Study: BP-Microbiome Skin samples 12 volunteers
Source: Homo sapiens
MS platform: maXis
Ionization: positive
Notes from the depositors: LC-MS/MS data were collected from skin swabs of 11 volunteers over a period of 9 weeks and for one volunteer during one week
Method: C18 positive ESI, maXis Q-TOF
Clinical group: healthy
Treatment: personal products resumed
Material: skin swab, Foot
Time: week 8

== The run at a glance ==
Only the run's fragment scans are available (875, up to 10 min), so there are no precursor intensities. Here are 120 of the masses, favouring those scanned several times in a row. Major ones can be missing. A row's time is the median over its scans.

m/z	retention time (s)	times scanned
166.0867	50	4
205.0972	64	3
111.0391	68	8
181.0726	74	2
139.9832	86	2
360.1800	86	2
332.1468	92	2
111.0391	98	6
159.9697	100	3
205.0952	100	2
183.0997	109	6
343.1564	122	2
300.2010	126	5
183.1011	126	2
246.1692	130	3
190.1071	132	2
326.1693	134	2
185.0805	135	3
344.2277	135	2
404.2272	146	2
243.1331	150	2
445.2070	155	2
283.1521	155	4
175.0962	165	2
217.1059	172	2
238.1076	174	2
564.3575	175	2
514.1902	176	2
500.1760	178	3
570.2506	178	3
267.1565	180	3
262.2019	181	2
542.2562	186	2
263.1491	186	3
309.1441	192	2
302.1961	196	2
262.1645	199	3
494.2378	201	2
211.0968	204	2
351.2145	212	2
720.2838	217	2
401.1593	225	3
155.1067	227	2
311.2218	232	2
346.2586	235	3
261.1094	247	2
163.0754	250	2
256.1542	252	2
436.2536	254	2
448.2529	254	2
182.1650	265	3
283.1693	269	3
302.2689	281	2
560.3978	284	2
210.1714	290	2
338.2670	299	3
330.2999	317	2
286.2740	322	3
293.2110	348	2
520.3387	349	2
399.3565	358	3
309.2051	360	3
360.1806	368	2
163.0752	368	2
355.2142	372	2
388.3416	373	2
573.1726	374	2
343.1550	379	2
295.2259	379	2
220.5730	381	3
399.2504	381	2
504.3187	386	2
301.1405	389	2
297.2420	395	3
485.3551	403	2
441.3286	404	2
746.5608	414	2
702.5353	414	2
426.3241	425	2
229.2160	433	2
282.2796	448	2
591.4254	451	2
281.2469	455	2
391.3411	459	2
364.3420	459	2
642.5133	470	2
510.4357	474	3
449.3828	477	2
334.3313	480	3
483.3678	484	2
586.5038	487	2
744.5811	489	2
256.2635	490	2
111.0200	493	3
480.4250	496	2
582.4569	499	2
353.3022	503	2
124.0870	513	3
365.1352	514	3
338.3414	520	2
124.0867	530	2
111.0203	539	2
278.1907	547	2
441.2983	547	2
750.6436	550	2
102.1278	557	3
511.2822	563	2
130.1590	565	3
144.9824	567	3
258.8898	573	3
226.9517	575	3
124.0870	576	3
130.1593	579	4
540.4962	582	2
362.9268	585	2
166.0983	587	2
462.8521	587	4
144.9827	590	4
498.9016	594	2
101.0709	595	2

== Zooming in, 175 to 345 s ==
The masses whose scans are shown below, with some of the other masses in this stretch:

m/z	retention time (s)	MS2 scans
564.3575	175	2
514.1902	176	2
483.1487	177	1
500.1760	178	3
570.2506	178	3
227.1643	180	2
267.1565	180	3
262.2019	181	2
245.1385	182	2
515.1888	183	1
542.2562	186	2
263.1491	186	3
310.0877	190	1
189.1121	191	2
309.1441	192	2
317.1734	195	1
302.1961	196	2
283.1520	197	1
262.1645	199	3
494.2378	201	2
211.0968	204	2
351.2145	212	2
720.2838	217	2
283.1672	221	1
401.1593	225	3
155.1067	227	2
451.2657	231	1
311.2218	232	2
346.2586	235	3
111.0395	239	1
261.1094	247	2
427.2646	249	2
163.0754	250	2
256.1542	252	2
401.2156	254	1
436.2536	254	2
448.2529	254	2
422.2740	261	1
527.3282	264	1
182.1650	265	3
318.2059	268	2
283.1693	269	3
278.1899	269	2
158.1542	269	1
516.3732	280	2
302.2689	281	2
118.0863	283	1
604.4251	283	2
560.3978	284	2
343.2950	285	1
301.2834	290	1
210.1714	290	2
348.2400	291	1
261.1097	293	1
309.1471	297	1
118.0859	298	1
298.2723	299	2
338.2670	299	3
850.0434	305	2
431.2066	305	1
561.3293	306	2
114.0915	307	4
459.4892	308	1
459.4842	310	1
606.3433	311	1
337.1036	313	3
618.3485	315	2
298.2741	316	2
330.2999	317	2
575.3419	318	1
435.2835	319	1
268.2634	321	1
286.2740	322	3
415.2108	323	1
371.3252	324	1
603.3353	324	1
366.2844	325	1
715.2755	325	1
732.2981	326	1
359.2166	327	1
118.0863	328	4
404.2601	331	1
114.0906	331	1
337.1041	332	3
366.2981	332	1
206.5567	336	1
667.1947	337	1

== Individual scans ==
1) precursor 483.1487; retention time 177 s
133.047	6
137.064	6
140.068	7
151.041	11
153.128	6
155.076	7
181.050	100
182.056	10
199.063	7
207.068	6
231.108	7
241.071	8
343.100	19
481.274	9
The ion is C22H27O12+. This ion alone may not settle the call. Estimated probability 0.91.
Assigned peaks:
- 153.128 C10H17O+
- 181.050 C9H9O4+
- 241.071 C11H13O6+
- 343.100 C15H19O9+

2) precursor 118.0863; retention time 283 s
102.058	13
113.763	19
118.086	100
Tentative composition C5H12NO2+. This scan alone may not settle the call.

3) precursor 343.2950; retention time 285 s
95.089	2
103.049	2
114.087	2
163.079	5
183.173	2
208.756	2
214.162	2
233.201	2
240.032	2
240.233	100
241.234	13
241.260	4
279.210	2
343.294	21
The ion is C19H39N2O3+. Estimated probability 0.98. Class: Carboxylic acids and derivatives. This scan alone may not settle the call.
Assigned peaks:
- 240.233 C15H30NO+
- 343.294 C19H39N2O3+ precursor

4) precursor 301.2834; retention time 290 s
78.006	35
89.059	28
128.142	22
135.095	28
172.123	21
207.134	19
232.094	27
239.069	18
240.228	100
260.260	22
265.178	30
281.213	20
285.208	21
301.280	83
Small ions: 128.142 C8H18N+, 89.059 C4H9O2+. Often a marker: 89.059 (polyethylene glycol unit); isomers are possible.

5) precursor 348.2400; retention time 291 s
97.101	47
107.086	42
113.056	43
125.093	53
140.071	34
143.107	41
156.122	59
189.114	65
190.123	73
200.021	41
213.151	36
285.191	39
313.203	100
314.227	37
Precursor loses H2O + NH3 to 313.203. Small ions: 107.086 C8H11+, 97.101 C7H13+. Candidate ion formulas, none certain: C17H34NO6+, score 0.16.

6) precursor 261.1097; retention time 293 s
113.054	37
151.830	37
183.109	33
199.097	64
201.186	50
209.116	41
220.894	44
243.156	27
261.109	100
Tentative composition C13H18NaO4+. This ion alone may not settle the call.

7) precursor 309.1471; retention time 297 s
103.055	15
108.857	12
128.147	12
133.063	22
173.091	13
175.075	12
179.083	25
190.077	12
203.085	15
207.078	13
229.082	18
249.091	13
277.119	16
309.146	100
Tentative composition C20H21O3+. This scan alone may not settle the call.

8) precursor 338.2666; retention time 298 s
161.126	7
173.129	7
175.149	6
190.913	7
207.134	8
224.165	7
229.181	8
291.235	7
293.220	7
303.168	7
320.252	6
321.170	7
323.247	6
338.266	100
The ion is C18H37NNaO3+. This ion alone may not settle the call.

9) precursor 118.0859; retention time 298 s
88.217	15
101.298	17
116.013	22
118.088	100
Tentative composition C5H12NO2+. This scan alone may not settle the call.

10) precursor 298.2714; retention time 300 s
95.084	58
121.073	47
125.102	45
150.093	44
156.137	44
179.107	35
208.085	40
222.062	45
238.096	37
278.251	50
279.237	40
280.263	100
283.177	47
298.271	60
The ion is C18H36NO2+. This scan alone may not settle the call. Much of the strong signal is not assigned to this ion.

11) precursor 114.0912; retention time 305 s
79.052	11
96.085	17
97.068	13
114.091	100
The ion is C6H12NO+. This scan alone may not settle the call.

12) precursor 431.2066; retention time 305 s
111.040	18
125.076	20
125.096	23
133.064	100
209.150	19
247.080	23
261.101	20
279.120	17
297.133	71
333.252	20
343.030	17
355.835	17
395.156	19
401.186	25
The ion is C24H31O7+. This scan alone may not settle the call. Much of the strong signal is not assigned to this ion.

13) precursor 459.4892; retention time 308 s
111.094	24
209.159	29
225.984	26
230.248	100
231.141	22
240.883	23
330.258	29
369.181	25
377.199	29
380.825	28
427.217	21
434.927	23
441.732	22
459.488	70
Tentative composition C28H63N2O2+. This scan alone may not settle the call. Much of the strong signal is not assigned to this ion.

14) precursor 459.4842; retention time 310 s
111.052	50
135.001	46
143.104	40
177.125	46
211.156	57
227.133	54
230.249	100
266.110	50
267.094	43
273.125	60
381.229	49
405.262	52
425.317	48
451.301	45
Tentative composition C28H63N2O2+. This scan alone may not settle the call. Much of the strong signal is not assigned to this ion.

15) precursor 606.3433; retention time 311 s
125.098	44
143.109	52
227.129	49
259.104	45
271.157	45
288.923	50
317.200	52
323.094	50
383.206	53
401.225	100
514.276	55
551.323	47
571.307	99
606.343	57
Tentative composition C29H52NO12+. This scan alone may not settle the call. Estimated probability 0.87.
Assigned peaks:
- 227.129 C12H19O4+
- 259.104 C8H19O9+
- 383.206 C20H31O7+
- 571.307 C29H47O11+ loss of H2O + NH3
- 606.343 C29H52NO12+ precursor

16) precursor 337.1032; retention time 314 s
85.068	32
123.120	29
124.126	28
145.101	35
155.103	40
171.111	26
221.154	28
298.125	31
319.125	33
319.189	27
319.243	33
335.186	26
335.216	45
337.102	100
Tentative composition C18H18NaO5+. This ion alone may not settle the call. Much of the strong signal is not assigned to this ion.

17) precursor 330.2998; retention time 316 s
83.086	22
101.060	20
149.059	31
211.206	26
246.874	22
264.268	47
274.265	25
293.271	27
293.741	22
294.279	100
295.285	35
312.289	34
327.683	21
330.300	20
Tentative composition C19H40NO3+.

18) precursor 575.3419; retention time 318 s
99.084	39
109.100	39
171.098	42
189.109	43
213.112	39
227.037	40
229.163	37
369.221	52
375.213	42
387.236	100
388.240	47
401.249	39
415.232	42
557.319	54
The ion is C29H51O11+. This scan alone may not settle the call. Much of the strong signal is not assigned to this ion.

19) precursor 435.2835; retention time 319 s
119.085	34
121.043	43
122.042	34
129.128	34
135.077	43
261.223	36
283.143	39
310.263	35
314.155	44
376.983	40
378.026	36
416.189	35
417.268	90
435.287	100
Tentative composition C24H39N2O5+. This scan alone may not settle the call.

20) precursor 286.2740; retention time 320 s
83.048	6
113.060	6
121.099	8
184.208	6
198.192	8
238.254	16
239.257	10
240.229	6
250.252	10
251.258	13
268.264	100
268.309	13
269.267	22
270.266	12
Likely formula C17H35NO2 ([M+H]+, ion C17H36NO2+). Estimated probability 0.82.
Assigned peaks:
- 83.048 C5H7O+
- 113.060 C6H9O2+
- 238.254 C16H32N+ loss of CH4O2
- 250.252 C17H32N+ loss of 2 H2O
- 268.264 C17H34NO+ loss of H2O

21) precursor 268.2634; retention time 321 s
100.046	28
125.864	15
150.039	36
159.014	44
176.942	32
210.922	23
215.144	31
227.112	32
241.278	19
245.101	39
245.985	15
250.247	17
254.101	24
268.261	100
Tentative composition C17H34NO+. This scan alone may not settle the call. Much of the strong signal is not assigned to this ion.

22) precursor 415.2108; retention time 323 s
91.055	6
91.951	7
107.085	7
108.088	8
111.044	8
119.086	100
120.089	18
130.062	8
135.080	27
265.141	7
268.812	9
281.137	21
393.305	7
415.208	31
Likely formula C24H30O6 ([M+H]+, ion C24H31O6+). Estimated probability 0.83.
Assigned peaks:
- 91.055 C7H7+
- 107.085 C8H11+
- 111.044 C6H7O2+
- 119.086 C9H11+
- 135.080 C9H11O+
- 265.141 C15H21O4+
- 281.137 C15H21O5+
- 415.208 C24H31O6+ precursor

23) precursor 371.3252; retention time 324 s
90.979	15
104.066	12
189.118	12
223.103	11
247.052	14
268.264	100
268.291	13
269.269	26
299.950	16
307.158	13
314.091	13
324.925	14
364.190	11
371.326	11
Tentative composition C21H43N2O3+. This scan alone may not settle the call.

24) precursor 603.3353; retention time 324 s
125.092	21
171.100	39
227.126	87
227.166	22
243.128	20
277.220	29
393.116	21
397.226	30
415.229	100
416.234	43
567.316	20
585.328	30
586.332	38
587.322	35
Tentative composition C30H51O12+. This scan alone may not settle the call.

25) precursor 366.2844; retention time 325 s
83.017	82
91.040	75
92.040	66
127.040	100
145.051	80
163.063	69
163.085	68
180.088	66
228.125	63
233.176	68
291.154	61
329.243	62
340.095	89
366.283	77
Tentative composition C18H40NO6+.

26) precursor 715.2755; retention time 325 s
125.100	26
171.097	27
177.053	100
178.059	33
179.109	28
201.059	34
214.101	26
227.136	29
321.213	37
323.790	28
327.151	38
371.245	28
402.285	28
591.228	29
The ion is C40H43O12+. This scan alone may not settle the call. Much of the strong signal is not assigned to this ion.

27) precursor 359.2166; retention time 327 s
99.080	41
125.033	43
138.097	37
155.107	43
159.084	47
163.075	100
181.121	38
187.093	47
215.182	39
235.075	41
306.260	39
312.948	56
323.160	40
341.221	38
Small ions: 155.107 C9H15O2+.

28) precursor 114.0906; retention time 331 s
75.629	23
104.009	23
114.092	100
Tentative composition C6H12NO+. This scan alone may not settle the call.

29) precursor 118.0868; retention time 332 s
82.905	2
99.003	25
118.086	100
Tentative composition C5H12NO2+. This scan alone may not settle the call.

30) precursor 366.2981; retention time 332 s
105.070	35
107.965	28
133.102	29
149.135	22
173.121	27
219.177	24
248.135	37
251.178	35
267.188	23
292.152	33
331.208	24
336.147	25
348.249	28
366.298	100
The ion is C20H41NNaO3+. This ion alone may not settle the call.

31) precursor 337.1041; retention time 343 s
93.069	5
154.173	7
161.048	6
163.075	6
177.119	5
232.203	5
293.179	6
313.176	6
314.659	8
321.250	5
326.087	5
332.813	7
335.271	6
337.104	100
Tentative composition C18H18NaO5+. This ion alone may not settle the call.

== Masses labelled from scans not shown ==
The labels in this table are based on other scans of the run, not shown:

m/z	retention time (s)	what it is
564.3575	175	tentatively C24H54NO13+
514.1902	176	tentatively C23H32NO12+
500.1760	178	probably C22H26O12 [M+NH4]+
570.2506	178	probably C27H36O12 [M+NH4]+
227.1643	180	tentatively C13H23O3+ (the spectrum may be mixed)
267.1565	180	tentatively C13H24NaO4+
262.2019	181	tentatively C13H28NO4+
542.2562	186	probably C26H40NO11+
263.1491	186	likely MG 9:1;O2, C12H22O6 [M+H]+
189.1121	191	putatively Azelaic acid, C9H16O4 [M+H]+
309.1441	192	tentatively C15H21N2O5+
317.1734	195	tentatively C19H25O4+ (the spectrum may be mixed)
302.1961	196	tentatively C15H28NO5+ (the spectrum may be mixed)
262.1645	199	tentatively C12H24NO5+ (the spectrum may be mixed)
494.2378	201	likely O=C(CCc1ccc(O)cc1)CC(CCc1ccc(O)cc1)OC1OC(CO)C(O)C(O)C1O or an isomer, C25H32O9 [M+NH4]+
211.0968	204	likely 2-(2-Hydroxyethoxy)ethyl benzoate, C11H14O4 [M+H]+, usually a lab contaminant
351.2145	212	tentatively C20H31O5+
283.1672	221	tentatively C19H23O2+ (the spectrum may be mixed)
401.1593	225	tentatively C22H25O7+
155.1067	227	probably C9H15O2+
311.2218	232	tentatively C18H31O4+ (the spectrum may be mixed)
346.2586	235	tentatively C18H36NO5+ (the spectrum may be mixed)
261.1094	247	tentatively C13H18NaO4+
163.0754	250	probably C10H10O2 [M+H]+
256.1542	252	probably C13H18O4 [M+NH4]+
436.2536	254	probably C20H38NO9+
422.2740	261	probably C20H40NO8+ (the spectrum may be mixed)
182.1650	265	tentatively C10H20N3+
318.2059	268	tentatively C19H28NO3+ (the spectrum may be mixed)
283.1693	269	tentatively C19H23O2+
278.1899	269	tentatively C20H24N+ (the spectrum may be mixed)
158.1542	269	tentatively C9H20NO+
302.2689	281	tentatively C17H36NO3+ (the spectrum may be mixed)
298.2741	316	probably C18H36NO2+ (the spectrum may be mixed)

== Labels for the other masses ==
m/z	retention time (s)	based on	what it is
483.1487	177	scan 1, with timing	probably [M+H]+ of the molecule that gives 500.1760 (C22H26O12)
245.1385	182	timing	probably [M+H-H2O]+ of the molecule that gives 263.1491 (likely MG 9:1;O2)
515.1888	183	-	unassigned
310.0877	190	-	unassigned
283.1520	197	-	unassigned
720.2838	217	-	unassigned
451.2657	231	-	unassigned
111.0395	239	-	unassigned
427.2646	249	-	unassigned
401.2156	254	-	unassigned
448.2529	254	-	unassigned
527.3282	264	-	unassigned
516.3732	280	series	probably a PEG-type polymer or detergent, in a series with steps of C2H4O
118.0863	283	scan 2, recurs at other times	tentatively C5H12NO2+ (perhaps background, or a peak's tail)
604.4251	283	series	probably a PEG-type polymer or detergent, in a series with steps of C2H4O
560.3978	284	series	probably a PEG-type polymer or detergent, in a series with steps of C2H4O
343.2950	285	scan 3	probably C19H39N2O3+
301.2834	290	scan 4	unassigned
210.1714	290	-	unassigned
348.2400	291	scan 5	unassigned
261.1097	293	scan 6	tentatively C13H18NaO4+
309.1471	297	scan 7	tentatively C20H21O3+
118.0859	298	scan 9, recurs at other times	tentatively C5H12NO2+ (perhaps background, or a peak's tail)
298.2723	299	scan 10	probably C18H36NO2+ (the spectrum may be mixed)
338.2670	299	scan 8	probably C18H37NNaO3+
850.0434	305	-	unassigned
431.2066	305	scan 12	probably C24H31O7+ (the spectrum may be mixed)
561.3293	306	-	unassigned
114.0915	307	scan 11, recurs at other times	probably C6H12NO+ (perhaps background, or a peak's tail)
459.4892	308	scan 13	tentatively C28H63N2O2+ (the spectrum may be mixed)
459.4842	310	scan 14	tentatively C28H63N2O2+ (the spectrum may be mixed)
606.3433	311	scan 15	tentatively C29H52NO12+
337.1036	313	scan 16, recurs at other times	tentatively C18H18NaO5+ (the spectrum may be mixed) (perhaps background, or a peak's tail)
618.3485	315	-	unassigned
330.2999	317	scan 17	tentatively C19H40NO3+
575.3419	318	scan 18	probably C29H51O11+ (the spectrum may be mixed)
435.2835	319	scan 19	tentatively C24H39N2O5+
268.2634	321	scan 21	tentatively C17H34NO+ (the spectrum may be mixed)
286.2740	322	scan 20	probably C17H35NO2 [M+H]+
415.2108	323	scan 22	probably C24H30O6 [M+H]+
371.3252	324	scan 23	tentatively C21H43N2O3+
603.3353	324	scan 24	tentatively C30H51O12+
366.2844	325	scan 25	tentatively C18H40NO6+
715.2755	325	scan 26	probably C40H43O12+ (the spectrum may be mixed)
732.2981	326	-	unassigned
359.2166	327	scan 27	unassigned
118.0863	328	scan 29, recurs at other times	tentatively C5H12NO2+ (perhaps background, or a peak's tail)
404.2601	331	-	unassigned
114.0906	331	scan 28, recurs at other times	tentatively C6H12NO+ (perhaps background, or a peak's tail)
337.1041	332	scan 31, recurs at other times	tentatively C18H18NaO5+ (perhaps background, or a peak's tail)
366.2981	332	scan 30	probably C20H41NNaO3+
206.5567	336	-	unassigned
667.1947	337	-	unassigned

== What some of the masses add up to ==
- At 178 s, 2 masses probably come from one molecule, C22H26O12: 500.1760 [M+NH4]+ and 483.1487 [M+H]+.
- At 186 s, 2 masses probably come from one molecule, likely MG 9:1;O2 (C12H22O6): 263.1491 [M+H]+ and 245.1385 [M+H-H2O]+.